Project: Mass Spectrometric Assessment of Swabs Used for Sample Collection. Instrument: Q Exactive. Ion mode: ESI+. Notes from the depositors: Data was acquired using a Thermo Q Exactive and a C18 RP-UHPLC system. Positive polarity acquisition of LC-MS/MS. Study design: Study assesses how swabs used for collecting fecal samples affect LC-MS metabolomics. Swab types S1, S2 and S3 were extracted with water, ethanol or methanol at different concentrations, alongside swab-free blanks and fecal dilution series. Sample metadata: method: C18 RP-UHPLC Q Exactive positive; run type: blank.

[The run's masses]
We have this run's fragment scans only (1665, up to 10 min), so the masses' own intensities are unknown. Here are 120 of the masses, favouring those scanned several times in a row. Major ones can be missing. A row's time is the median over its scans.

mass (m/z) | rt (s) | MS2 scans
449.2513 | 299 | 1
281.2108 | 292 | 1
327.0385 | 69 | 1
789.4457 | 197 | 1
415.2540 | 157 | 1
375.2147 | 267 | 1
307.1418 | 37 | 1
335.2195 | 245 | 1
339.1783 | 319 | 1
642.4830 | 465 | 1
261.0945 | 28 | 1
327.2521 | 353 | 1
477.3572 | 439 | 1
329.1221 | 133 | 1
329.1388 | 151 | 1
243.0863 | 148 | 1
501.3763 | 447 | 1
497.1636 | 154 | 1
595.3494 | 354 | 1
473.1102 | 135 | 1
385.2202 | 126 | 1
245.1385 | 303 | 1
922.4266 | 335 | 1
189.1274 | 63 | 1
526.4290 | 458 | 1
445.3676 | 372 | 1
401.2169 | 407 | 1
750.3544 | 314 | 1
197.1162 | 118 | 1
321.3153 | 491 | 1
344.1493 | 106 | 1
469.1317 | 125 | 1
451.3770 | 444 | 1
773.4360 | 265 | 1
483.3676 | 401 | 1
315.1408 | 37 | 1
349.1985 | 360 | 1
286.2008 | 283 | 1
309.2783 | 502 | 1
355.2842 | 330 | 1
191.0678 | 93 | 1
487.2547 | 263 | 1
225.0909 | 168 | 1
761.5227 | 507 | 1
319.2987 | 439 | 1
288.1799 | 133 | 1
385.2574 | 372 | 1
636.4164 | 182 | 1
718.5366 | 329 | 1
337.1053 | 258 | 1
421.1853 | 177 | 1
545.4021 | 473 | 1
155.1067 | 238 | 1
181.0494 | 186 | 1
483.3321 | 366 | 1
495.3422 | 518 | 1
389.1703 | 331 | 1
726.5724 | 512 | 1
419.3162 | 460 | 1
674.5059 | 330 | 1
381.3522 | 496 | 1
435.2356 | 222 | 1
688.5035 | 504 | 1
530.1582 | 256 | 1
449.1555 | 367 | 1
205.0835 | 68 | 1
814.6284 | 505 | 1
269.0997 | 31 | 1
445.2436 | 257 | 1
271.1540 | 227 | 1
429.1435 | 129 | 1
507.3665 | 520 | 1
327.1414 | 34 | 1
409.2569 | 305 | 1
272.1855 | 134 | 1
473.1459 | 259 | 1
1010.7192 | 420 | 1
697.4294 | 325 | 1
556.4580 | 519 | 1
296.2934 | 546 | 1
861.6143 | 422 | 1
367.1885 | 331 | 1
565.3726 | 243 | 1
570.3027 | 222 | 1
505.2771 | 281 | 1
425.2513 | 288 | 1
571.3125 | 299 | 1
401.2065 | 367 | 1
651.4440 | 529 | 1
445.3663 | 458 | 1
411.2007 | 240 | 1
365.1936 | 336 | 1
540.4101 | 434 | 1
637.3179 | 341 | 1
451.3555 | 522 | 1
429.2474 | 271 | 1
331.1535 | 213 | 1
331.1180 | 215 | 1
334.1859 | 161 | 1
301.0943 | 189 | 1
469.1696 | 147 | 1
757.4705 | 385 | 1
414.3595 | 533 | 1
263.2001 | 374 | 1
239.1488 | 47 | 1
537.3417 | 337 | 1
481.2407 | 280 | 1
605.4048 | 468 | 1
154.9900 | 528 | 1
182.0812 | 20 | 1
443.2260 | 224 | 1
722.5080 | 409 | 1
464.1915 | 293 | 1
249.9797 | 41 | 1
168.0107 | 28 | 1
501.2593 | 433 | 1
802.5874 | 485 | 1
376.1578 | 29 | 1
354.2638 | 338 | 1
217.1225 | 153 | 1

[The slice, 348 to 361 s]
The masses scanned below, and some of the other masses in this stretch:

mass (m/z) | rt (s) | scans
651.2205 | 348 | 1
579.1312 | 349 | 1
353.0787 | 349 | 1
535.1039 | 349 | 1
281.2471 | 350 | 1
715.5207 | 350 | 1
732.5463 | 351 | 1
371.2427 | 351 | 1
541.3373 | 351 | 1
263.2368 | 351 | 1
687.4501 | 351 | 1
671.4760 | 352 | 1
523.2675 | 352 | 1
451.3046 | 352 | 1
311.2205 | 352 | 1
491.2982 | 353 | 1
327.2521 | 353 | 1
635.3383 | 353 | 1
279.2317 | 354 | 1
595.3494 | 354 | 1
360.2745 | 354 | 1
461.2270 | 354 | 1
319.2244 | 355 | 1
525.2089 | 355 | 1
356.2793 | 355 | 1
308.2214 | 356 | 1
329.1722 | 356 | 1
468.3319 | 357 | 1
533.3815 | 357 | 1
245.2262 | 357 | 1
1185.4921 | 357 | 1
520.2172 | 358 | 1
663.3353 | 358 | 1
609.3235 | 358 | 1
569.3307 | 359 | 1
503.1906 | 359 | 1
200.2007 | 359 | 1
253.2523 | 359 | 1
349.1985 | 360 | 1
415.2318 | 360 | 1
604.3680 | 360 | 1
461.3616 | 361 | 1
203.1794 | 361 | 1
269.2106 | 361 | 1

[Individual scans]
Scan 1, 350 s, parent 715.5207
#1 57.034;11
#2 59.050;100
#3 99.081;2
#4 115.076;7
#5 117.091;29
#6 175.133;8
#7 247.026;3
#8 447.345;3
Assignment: [M+H]+ of C36H74O13, probably PPG (12), CC(O)COC(C)COC(C)COC(C)COC(C)COC(C)COC(C)COC(C)COC(C)COC(C)COC(C)COC(C)CO. Class: Organooxygen compounds.
Peaks: 57.034 C3H5O+ | 59.050 C3H7O+ | 115.076 C6H11O2+ | 117.091 C6H13O2+ | 175.133 C9H19O3+
Chance of each structure for C36H74O13 [M+H]+: PPG (12), CC(O)COC(C)COC(C)COC(C)COC(C)COC(C)COC(C)COC(C)COC(C)COC(C)COC(C)COC(C)CO 0.88 | other 0.12

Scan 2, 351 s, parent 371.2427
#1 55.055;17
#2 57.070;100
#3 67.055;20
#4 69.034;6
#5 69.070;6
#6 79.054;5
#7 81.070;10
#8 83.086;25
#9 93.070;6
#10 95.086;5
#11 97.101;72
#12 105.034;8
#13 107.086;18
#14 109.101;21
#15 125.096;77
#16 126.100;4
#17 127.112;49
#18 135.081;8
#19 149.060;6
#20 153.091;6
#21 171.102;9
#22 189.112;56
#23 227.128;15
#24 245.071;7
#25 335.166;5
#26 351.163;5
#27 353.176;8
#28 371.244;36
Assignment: Ion formula probably C20H35O6+.
Peaks: 55.055 C4H7+ | 57.070 C4H9+ | 67.055 C5H7+ | 69.034 C4H5O+ | 69.070 C5H9+ | 79.054 C6H7+ | 81.070 C6H9+ | 83.086 C6H11+ | 93.070 C7H9+ | 95.086 C7H11+ | 97.101 C7H13+ | 105.034 C7H5O+ | 107.086 C8H11+ | 109.101 C8H13+ | 125.096 C8H13O+ | 127.112 C8H15O+ | 135.081 C9H11O+ | 149.060 C9H9O2+ | 153.091 C9H13O2+ | 171.102 C9H15O3+ | 189.112 C9H17O4+ | 227.128 C12H19O4+ | 371.244 C20H35O6+ (precursor)

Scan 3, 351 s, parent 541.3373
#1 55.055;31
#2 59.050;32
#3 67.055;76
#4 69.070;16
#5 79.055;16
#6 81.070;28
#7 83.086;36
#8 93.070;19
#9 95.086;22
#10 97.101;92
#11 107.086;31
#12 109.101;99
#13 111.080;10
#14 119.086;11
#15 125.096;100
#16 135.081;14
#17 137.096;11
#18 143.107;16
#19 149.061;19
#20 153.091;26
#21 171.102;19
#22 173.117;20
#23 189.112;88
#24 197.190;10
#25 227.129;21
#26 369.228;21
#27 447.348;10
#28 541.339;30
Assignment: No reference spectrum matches. Ranked ion formulas (unconfirmed): C29H49O9+, score 0.81. Under C29H49O9+: assigned product ions: 369.228 C20H33O6+, 227.129 C12H19O4+, 197.190 C13H25O+, 189.112 C9H17O4+, 173.117 C9H17O3+, 171.102 C9H15O3+, 153.091 C9H13O2+, 149.061 C9H9O2+, 143.107 C8H15O2+, 137.096 C9H13O+, 135.081 C9H11O+, 125.096 C8H13O+, 119.086 C9H11+, 111.080 C7H11O+, 109.101 C8H13+, 107.086 C8H11+, 97.101 C7H13+, 95.086 C7H11+, 93.070 C7H9+, 83.086 C6H11+, 81.070 C6H9+, 79.055 C6H7+, 69.070 C5H9+, 67.055 C5H7+, 59.050 C3H7O+, 55.055 C4H7+.

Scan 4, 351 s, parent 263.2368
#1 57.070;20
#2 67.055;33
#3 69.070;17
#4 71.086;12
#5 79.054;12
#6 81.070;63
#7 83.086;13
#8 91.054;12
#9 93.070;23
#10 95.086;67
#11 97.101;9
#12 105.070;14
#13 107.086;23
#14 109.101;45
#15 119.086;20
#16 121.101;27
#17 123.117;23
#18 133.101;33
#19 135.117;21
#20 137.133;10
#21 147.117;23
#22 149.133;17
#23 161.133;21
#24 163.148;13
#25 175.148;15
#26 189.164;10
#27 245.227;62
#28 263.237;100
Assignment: Ion formula C18H31O+; adduct and structure open. Class: Fatty Acyls.
Peaks: 57.070 C4H9+ | 67.055 C5H7+ | 69.070 C5H9+ | 71.086 C5H11+ | 79.054 C6H7+ | 81.070 C6H9+ | 83.086 C6H11+ | 91.054 C7H7+ | 93.070 C7H9+ | 95.086 C7H11+ | 97.101 C7H13+ | 105.070 C8H9+ | 107.086 C8H11+ | 109.101 C8H13+ | 119.086 C9H11+ | 123.117 C9H15+ | 133.101 C10H13+ | 135.117 C10H15+ | 137.133 C10H17+ | 147.117 C11H15+ | 149.133 C11H17+ | 161.133 C12H17+ | 163.148 C12H19+ | 175.148 C13H19+ (loss of C5H12O) | 189.164 C14H21+ (loss of C4H10O) | 245.227 C18H29+ (loss of H2O) | 263.237 C18H31O+ (precursor)

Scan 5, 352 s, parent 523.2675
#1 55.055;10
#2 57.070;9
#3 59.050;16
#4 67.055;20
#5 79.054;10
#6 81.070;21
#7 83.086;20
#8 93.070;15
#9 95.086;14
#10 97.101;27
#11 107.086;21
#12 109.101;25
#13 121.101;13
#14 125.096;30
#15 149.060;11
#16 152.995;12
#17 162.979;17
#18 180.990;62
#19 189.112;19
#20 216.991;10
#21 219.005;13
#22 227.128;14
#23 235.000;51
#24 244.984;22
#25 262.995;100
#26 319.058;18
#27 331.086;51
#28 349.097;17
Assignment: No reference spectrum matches. Formula: undetermined. Low-mass fragments fit 125.096 C8H13O+, 109.101 C8H13+, 107.086 C8H11+, 97.101 C7H13+, 95.086 C7H11+, 93.070 C7H9+, 83.086 C6H11+, 81.070 C6H9+, 79.054 C6H7+, 67.055 C5H7+, 59.050 C3H7O+, 57.070 C4H9+, 55.055 C4H7+.

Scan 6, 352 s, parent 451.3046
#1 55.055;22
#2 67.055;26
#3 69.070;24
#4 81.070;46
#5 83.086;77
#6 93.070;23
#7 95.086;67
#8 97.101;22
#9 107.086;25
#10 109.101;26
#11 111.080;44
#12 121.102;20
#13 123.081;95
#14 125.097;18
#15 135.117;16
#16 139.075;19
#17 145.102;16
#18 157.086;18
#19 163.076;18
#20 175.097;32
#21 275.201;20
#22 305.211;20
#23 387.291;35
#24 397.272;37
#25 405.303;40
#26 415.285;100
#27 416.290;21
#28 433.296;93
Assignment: Ion formula probably C26H43O6+. This ion alone may not settle the call.
Peaks: 55.055 C4H7+ | 67.055 C5H7+ | 69.070 C5H9+ | 81.070 C6H9+ | 83.086 C6H11+ | 93.070 C7H9+ | 95.086 C7H11+ | 97.101 C7H13+ | 107.086 C8H11+ | 109.101 C8H13+ | 111.080 C7H11O+ | 123.081 C8H11O+ | 125.097 C8H13O+ | 135.117 C10H15+ | 139.075 C8H11O2+ | 145.102 C11H13+ | 157.086 C8H13O3+ | 163.076 C10H11O2+ | 175.097 C8H15O4+ | 275.201 C18H27O2+ | 305.211 C19H29O3+ | 387.291 C25H39O3+ (loss of CH2O2 + H2O) | 415.285 C26H39O4+ (loss of 2 H2O) | 433.296 C26H41O5+ (loss of H2O)

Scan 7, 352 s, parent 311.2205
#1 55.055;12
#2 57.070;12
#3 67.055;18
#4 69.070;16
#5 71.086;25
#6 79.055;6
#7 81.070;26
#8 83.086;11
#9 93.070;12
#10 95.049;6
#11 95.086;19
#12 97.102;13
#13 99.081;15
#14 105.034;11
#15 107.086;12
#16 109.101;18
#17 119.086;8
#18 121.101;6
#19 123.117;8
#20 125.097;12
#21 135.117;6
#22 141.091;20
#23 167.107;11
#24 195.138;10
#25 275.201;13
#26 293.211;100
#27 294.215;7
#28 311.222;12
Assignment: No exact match. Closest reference: 8-hydroxy-8-(3-octyloxiran-2-yl)octanoic acid, CCCCCCCCC1OC1C(O)CCCCCCC(=O)O ([M+H-H2O]+ 297.2424), shifted by +13.9793 (+O -H2). (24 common, 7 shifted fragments) Ion formula C18H31O4+. The formula is firmer than the structure.
Peaks: 55.055 C4H7+ | 57.070 C4H9+ | 67.055 C5H7+ | 69.070 C5H9+ | 71.086 C5H11+ | 79.055 C6H7+ | 81.070 C6H9+ | 83.086 C6H11+ | 93.070 C7H9+ | 95.049 C6H7O+ | 95.086 C7H11+ | 97.102 C7H13+ | 99.081 C6H11O+ | 107.086 C8H11+ | 109.101 C8H13+ | 119.086 C9H11+ | 123.117 C9H15+ | 125.097 C8H13O+ | 135.117 C10H15+ | 275.201 C18H27O2+ (loss of 2 H2O) | 293.211 C18H29O3+ (loss of H2O) | 311.222 C18H31O4+ (precursor)

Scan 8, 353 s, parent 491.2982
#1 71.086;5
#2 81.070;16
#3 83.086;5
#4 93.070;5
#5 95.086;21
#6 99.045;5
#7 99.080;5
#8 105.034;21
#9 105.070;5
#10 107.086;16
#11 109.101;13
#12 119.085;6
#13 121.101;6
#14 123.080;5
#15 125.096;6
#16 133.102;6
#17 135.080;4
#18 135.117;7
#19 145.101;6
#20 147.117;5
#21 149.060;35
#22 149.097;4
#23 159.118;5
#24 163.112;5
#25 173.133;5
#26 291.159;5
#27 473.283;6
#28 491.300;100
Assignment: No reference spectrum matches. Ranked ion formulas (unconfirmed): C28H43O7+, score 0.21. Low-mass fragments fit 173.133 C13H17+, 149.097 C10H13O+, 147.117 C11H15+, 145.101 C11H13+, 135.117 C10H15+, 133.102 C10H13+, 125.096 C8H13O+, 119.085 C9H11+, 109.101 C8H13+, 107.086 C8H11+, 105.070 C8H9+, 99.080 C6H11O+, 99.045 C5H7O2+, 95.086 C7H11+, 93.070 C7H9+, 83.086 C6H11+, 81.070 C6H9+, 71.086 C5H11+.

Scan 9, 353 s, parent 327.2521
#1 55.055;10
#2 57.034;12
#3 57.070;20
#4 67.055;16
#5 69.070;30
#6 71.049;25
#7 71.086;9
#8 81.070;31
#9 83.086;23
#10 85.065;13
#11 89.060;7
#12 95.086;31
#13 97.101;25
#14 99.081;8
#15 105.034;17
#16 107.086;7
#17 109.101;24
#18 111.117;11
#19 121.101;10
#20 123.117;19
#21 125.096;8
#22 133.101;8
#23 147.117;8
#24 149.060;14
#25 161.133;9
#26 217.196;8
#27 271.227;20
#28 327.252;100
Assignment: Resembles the [M+H-H2O]+ spectrum of MG 16:1 (m/z 311.2581); the precursor differs by +O. 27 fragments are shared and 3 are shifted. That gives C19H35O4+. Probably an extra oxygen (hydroxylated or oxidized form); the site is not known. Treat the relationship as a lead only.
Peaks: 55.055 C4H7+ | 57.034 C3H5O+ | 57.070 C4H9+ | 67.055 C5H7+ | 69.070 C5H9+ | 71.049 C4H7O+ | 71.086 C5H11+ | 81.070 C6H9+ | 83.086 C6H11+ | 85.065 C5H9O+ | 95.086 C7H11+ | 97.101 C7H13+ | 99.081 C6H11O+ | 107.086 C8H11+ | 109.101 C8H13+ | 111.117 C8H15+ | 123.117 C9H15+ | 125.096 C8H13O+ | 327.252 C19H35O4+ (precursor)

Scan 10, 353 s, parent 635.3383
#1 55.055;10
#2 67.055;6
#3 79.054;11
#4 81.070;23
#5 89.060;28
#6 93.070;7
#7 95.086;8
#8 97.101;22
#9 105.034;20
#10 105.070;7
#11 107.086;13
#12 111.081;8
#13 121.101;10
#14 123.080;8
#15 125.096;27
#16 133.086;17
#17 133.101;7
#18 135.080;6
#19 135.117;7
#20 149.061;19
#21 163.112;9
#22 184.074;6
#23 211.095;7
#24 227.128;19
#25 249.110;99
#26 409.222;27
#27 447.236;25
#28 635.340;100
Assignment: C32H52NaO11+; most likely C32H52O11 as [M+Na]+. No structure assigned. This ion alone may not settle the call.
Peaks: 55.055 C4H7+ | 67.055 C5H7+ | 79.054 C6H7+ | 81.070 C6H9+ | 89.060 C4H9O2+ | 93.070 C7H9+ | 95.086 C7H11+ | 97.101 C7H13+ | 105.034 C7H5O+ | 105.070 C8H9+ | 107.086 C8H11+ | 111.081 C7H11O+ | 123.080 C8H11O+ | 125.096 C8H13O+ | 133.086 C6H13O3+ | 133.101 C10H13+ | 135.080 C9H11O+ | 135.117 C10H15+ | 149.061 C9H9O2+ | 163.112 C11H15O+ | 211.095 C9H16NaO4+ | 227.128 C12H19O4+ | 249.110 C12H18NaO4+ | 409.222 C22H33O7+ | 635.340 C32H52NaO11+ (precursor)

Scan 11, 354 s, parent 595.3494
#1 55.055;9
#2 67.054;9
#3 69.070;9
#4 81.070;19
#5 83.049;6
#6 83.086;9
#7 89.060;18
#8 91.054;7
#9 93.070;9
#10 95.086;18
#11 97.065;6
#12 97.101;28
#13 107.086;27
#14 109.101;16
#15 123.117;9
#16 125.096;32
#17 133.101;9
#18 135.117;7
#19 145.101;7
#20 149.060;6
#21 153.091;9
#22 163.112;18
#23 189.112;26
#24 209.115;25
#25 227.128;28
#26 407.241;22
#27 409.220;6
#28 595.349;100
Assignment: C32H51O10+; most likely C32H50O10 as [M+H]+. No structure assigned.
Peaks: 55.055 C4H7+ | 67.054 C5H7+ | 69.070 C5H9+ | 81.070 C6H9+ | 83.049 C5H7O+ | 83.086 C6H11+ | 89.060 C4H9O2+ | 91.054 C7H7+ | 93.070 C7H9+ | 95.086 C7H11+ | 97.065 C6H9O+ | 97.101 C7H13+ | 107.086 C8H11+ | 109.101 C8H13+ | 123.117 C9H15+ | 125.096 C8H13O+ | 133.101 C10H13+ | 135.117 C10H15+ | 145.101 C11H13+ | 149.060 C9H9O2+ | 153.091 C9H13O2+ | 163.112 C11H15O+ | 189.112 C9H17O4+ | 227.128 C12H19O4+ | 595.349 C32H51O10+ (precursor)

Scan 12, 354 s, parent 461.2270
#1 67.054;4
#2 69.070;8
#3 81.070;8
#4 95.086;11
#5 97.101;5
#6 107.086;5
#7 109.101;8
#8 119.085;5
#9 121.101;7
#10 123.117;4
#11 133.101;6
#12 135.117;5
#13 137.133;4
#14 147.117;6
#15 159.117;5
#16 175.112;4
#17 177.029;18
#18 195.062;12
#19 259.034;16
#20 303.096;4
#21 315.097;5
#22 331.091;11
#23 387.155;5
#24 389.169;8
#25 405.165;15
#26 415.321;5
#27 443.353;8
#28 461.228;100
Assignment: Ion formula probably C20H39NaO8P+. This ion alone may not settle the call.
Peaks: 67.054 C5H7+ | 69.070 C5H9+ | 81.070 C6H9+ | 95.086 C7H11+ | 97.101 C7H13+ | 107.086 C8H11+ | 109.101 C8H13+ | 119.085 C9H11+ | 123.117 C9H15+ | 133.101 C10H13+ | 135.117 C10H15+ | 137.133 C10H17+ | 147.117 C11H15+ | 159.117 C12H15+ | 175.112 C12H15O+ | 177.029 C4H11NaO4P+ | 195.062 C8H12NaO4+ | 259.034 C8H13NaO6P+ | 315.097 C12H21NaO6P+ | 331.091 C12H21NaO7P+ | 387.155 C16H29NaO7P+ (loss of C4H10O) | 389.169 C16H31NaO7P+ (loss of C4H8O) | 405.165 C16H31NaO8P+ (loss of C4H8) | 461.228 C20H39NaO8P+ (precursor)

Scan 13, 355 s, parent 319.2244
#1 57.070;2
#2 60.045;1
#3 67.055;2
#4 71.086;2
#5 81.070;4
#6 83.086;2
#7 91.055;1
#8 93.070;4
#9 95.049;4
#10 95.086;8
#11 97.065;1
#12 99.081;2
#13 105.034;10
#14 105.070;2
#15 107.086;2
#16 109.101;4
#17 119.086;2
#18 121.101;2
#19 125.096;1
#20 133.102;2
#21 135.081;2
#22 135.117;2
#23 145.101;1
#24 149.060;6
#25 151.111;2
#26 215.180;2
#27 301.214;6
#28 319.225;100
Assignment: Ion formula probably C18H32NaO3+.
Peaks: 57.070 C4H9+ | 67.055 C5H7+ | 71.086 C5H11+ | 81.070 C6H9+ | 83.086 C6H11+ | 91.055 C7H7+ | 93.070 C7H9+ | 95.049 C6H7O+ | 95.086 C7H11+ | 97.065 C6H9O+ | 99.081 C6H11O+ | 105.034 C7H5O+ | 105.070 C8H9+ | 107.086 C8H11+ | 109.101 C8H13+ | 119.086 C9H11+ | 125.096 C8H13O+ | 133.102 C10H13+ | 135.081 C9H11O+ | 135.117 C10H15+ | 145.101 C11H13+ | 151.111 C10H15O+ | 215.180 C16H23+ | 301.214 C18H30NaO2+ (loss of H2O) | 319.225 C18H32NaO3+ (precursor)

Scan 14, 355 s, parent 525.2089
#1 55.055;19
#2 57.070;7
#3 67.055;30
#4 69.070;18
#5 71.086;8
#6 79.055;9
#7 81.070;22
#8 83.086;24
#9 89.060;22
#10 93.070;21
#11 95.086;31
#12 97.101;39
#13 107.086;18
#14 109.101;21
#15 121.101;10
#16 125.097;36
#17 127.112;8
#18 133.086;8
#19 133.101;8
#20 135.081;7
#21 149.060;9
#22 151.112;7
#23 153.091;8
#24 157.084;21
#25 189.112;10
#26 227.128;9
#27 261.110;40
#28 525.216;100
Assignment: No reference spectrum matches. Ranked ion formulas (unconfirmed): C27H34NaO9+, score 0.31. Low-mass fragments fit 151.112 C10H15O+, 135.081 C9H11O+, 133.101 C10H13+, 133.086 C6H13O3+, 127.112 C8H15O+, 125.097 C8H13O+, 109.101 C8H13+, 107.086 C8H11+, 97.101 C7H13+, 95.086 C7H11+, 93.070 C7H9+, 89.060 C4H9O2+, 83.086 C6H11+, 81.070 C6H9+, 79.055 C6H7+, 71.086 C5H11+, 69.070 C5H9+, 67.055 C5H7+, 57.070 C4H9+, 55.055 C4H7+. Possible markers: 133.086 (polyethylene glycol unit), 89.060 (polyethylene glycol unit).

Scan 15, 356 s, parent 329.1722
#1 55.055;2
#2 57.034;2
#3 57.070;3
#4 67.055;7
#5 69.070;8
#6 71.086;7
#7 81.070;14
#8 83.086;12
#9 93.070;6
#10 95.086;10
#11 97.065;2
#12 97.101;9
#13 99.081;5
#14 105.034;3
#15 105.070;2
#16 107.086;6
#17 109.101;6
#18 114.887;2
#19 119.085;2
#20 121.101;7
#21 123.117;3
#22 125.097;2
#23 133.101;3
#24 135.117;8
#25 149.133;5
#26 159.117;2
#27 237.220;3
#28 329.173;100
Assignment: Ion formula C18H26NaO4+; adduct and structure open. This ion alone may not settle the call.
Peaks: 55.055 C4H7+ | 57.034 C3H5O+ | 57.070 C4H9+ | 67.055 C5H7+ | 69.070 C5H9+ | 71.086 C5H11+ | 81.070 C6H9+ | 83.086 C6H11+ | 93.070 C7H9+ | 95.086 C7H11+ | 97.065 C6H9O+ | 97.101 C7H13+ | 99.081 C6H11O+ | 105.034 C7H5O+ | 105.070 C8H9+ | 107.086 C8H11+ | 109.101 C8H13+ | 119.085 C9H11+ | 123.117 C9H15+ | 125.097 C8H13O+ | 133.101 C10H13+ | 135.117 C10H15+ | 149.133 C11H17+ | 159.117 C12H15+ | 329.173 C18H26NaO4+ (precursor)

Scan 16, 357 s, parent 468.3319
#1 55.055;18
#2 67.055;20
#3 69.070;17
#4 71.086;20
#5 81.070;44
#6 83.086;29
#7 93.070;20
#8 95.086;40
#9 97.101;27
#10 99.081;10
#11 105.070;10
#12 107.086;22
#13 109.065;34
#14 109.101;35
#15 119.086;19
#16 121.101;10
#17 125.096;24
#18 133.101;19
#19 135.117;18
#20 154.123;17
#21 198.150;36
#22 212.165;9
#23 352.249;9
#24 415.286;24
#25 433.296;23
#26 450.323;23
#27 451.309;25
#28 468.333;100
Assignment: Ion formula probably C26H46NO6+. A better scan would help confirm this.
Peaks: 55.055 C4H7+ | 67.055 C5H7+ | 69.070 C5H9+ | 71.086 C5H11+ | 81.070 C6H9+ | 83.086 C6H11+ | 93.070 C7H9+ | 95.086 C7H11+ | 97.101 C7H13+ | 99.081 C6H11O+ | 105.070 C8H9+ | 107.086 C8H11+ | 109.065 C7H9O+ | 109.101 C8H13+ | 119.086 C9H11+ | 125.096 C8H13O+ | 133.101 C10H13+ | 135.117 C10H15+ | 154.123 C9H16NO+ | 198.150 C11H20NO2+ | 212.165 C12H22NO2+ | 352.249 C20H34NO4+ | 415.286 C26H39O4+ (loss of 2 H2O + NH3) | 433.296 C26H41O5+ (loss of H2O + NH3) | 450.323 C26H44NO5+ (loss of H2O) | 468.333 C26H46NO6+ (precursor)

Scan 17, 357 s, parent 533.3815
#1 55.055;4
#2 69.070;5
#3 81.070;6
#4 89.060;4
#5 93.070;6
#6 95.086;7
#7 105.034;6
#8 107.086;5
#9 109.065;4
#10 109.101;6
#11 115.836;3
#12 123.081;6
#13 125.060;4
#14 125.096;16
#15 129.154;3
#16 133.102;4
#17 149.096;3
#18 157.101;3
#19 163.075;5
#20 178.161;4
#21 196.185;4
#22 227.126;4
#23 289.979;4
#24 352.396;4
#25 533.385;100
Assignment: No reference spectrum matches. Formula: undetermined. Low-mass fragments fit 157.101 C12H13+, 149.096 C10H13O+, 125.096 C8H13O+, 125.060 C7H9O2+, 123.081 C8H11O+, 109.101 C8H13+, 107.086 C8H11+, 95.086 C7H11+, 93.070 C7H9+, 89.060 C4H9O2+, 81.070 C6H9+, 69.070 C5H9+, 55.055 C4H7+. Possible markers: 89.060 (polyethylene glycol unit).

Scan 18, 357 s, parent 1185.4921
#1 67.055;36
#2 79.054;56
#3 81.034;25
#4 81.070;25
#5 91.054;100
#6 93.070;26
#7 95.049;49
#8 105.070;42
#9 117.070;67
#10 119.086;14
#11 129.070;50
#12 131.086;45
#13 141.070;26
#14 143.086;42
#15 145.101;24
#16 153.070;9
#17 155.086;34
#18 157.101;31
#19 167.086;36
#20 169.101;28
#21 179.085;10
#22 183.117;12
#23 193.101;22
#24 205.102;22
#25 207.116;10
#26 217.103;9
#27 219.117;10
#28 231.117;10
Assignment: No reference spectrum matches. Formula: undetermined. Low-mass fragments fit 169.101 C13H13+, 157.101 C12H13+, 155.086 C12H11+, 145.101 C11H13+, 143.086 C11H11+, 141.070 C11H9+, 131.086 C10H11+, 129.070 C10H9+, 119.086 C9H11+, 117.070 C9H9+, 105.070 C8H9+, 95.049 C6H7O+, 93.070 C7H9+, 91.054 C7H7+, 81.070 C6H9+, 81.034 C5H5O+, 79.054 C6H7+, 67.055 C5H7+. Possible markers: 91.054 (benzyl or tropylium).

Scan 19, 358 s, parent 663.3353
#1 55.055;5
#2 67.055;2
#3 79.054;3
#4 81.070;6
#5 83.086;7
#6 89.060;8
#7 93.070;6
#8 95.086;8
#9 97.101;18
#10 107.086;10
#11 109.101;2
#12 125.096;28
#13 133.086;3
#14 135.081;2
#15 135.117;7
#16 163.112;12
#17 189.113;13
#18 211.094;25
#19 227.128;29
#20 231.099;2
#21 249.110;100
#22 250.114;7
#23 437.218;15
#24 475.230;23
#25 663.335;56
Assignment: Ion formula probably C33H52NaO12+. This ion alone may not settle the call.
Peaks: 55.055 C4H7+ | 81.070 C6H9+ | 83.086 C6H11+ | 89.060 C4H9O2+ | 93.070 C7H9+ | 95.086 C7H11+ | 97.101 C7H13+ | 107.086 C8H11+ | 125.096 C8H13O+ | 135.117 C10H15+ | 163.112 C11H15O+ | 189.113 C9H17O4+ | 211.094 C9H16NaO4+ | 227.128 C12H19O4+ | 249.110 C12H18NaO4+ | 437.218 C23H33O8+ | 475.230 C24H36NaO8+ | 663.335 C33H52NaO12+ (precursor)

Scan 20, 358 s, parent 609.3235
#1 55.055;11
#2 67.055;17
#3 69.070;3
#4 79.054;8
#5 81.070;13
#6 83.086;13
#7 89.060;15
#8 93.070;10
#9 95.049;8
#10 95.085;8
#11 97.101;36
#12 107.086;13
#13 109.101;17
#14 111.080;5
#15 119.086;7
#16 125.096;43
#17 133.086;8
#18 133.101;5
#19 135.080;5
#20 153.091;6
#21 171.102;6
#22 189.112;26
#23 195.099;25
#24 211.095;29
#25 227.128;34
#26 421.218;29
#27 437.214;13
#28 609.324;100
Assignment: Ion formula probably C30H50NaO11+.
Peaks: 55.055 C4H7+ | 67.055 C5H7+ | 69.070 C5H9+ | 79.054 C6H7+ | 81.070 C6H9+ | 83.086 C6H11+ | 89.060 C4H9O2+ | 93.070 C7H9+ | 95.049 C6H7O+ | 95.085 C7H11+ | 97.101 C7H13+ | 107.086 C8H11+ | 109.101 C8H13+ | 111.080 C7H11O+ | 119.086 C9H11+ | 125.096 C8H13O+ | 133.086 C6H13O3+ | 133.101 C10H13+ | 135.080 C9H11O+ | 153.091 C9H13O2+ | 171.102 C9H15O3+ | 189.112 C9H17O4+ | 195.099 C9H16NaO3+ | 211.095 C9H16NaO4+ | 227.128 C12H19O4+ | 437.214 C21H34NaO8+ | 609.324 C30H50NaO11+ (precursor)

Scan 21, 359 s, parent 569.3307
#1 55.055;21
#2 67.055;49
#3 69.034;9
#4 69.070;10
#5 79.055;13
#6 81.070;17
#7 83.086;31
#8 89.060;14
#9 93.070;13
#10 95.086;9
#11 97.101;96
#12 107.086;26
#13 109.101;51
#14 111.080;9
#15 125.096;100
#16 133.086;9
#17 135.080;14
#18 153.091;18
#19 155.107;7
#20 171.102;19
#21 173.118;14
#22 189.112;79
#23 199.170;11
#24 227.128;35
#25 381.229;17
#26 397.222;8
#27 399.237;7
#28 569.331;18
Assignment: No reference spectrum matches. Ranked ion formulas (unconfirmed): C30H49O10+, score 0.78. Under C30H49O10+: fragment formulas: 399.237 C21H35O7+, 397.222 C21H33O7+, 381.229 C21H33O6+, 227.128 C12H19O4+, 199.170 C12H23O2+, 189.112 C9H17O4+, 173.118 C9H17O3+, 171.102 C9H15O3+, 155.107 C9H15O2+, 153.091 C9H13O2+, 135.080 C9H11O+, 133.086 C6H13O3+, 125.096 C8H13O+, 111.080 C7H11O+, 109.101 C8H13+, 107.086 C8H11+, 97.101 C7H13+, 95.086 C7H11+, 93.070 C7H9+, 89.060 C4H9O2+, 83.086 C6H11+, 81.070 C6H9+, 79.055 C6H7+, 69.070 C5H9+, 69.034 C4H5O+, 67.055 C5H7+, 55.055 C4H7+.

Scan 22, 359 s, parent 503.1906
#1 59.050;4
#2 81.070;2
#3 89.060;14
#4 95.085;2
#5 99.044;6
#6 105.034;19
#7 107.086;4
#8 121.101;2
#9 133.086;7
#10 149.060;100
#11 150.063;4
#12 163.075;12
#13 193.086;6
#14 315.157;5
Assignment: C26H31O10+; most likely C26H30O10 as [M+H]+. No structure assigned. Class: Benzene and substituted derivatives.
Peaks: 89.060 C4H9O2+ | 99.044 C5H7O2+ | 105.034 C7H5O+ | 133.086 C6H13O3+ | 149.060 C9H9O2+ | 163.075 C10H11O2+ | 193.086 C11H13O3+
Chance of each structure for C26H30O10 [M+H]+: O=C(CCC(=O)OCCOCCOC(=O)c1ccccc1)OCCOCCOC(=O)c1ccccc1 (in silico) 0.17 | other 0.83

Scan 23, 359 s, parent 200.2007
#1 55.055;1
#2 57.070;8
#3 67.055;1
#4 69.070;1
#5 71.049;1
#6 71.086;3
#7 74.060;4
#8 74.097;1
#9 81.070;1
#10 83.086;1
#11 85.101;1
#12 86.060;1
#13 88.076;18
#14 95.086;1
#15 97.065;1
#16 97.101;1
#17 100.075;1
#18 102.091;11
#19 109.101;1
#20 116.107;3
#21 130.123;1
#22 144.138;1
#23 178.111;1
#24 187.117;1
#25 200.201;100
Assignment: [M+H]+ of C12H25NO; probably Dodecanamide, CCCCCCCCCCCC(N)=O or a near isomer. Class: Fatty Acyls.
Peaks: 55.055 C4H7+ | 57.070 C4H9+ | 69.070 C5H9+ | 71.049 C4H7O+ | 71.086 C5H11+ | 74.060 C3H8NO+ | 81.070 C6H9+ | 83.086 C6H11+ | 85.101 C6H13+ | 88.076 C4H10NO+ | 95.086 C7H11+ | 100.075 C5H10NO+ | 102.091 C5H12NO+ (loss of C7H14) | 116.107 C6H14NO+ (loss of C6H12) | 130.123 C7H16NO+ (loss of C5H10) | 200.201 C12H26NO+ (precursor)

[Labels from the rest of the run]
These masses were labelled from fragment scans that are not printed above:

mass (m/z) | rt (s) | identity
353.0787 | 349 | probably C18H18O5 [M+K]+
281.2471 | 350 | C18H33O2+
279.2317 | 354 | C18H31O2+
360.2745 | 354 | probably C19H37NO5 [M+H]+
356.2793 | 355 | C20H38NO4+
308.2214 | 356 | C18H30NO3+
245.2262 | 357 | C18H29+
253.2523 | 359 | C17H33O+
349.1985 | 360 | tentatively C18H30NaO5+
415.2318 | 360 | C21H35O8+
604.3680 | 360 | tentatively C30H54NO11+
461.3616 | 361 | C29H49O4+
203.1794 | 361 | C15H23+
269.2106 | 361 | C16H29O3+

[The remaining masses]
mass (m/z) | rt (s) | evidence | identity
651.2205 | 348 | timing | probably [2M+Na]+ of the molecule that gives 353.0787 (C18H18O5)
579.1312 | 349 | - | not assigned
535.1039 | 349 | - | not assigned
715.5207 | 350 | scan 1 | likely PPG (12), C36H74O13 [M+H]+, usually a lab contaminant
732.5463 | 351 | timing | probably [M+NH4]+ of the molecule that gives 715.5207 (likely PPG (12)), usually a lab contaminant
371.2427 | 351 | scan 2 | tentatively C20H35O6+
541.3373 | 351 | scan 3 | not assigned
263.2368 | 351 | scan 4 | C18H31O+
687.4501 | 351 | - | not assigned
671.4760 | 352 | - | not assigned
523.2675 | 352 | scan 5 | not assigned
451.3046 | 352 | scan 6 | tentatively C26H43O6+
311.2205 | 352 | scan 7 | C18H31O4+
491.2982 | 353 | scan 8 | not assigned
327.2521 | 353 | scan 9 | C19H35O4+
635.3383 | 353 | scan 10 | probably C32H52O11 [M+Na]+
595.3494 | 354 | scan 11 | probably C32H50O10 [M+H]+
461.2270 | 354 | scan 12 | tentatively C20H39NaO8P+
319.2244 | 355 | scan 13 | tentatively C18H32NaO3+
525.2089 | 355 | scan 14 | not assigned
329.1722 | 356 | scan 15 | probably C18H26NaO4+
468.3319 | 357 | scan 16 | tentatively C26H46NO6+
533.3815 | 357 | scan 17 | not assigned
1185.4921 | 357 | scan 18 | not assigned
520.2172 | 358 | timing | probably [M+NH4]+ of the molecule that gives 503.1906 (C26H30O10)
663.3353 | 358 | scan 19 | tentatively C33H52NaO12+
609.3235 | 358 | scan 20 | tentatively C30H50NaO11+
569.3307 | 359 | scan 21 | not assigned
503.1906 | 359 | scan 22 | probably C26H30O10 [M+H]+
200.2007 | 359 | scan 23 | likely Dodecanamide or an isomer, C12H25NO [M+H]+, usually a lab contaminant

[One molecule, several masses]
- At 349 s, 2 masses probably come from one molecule, C18H18O5: 353.0787 [M+K]+ and 651.2205 [2M+Na]+.
- At 350 s, 2 masses probably come from one molecule, likely PPG (12) (C36H74O13), usually a lab contaminant: 715.5207 [M+H]+ and 732.5463 [M+NH4]+.
- At 359 s, 2 masses probably come from one molecule, C26H30O10: 503.1906 [M+H]+ and 520.2172 [M+NH4]+.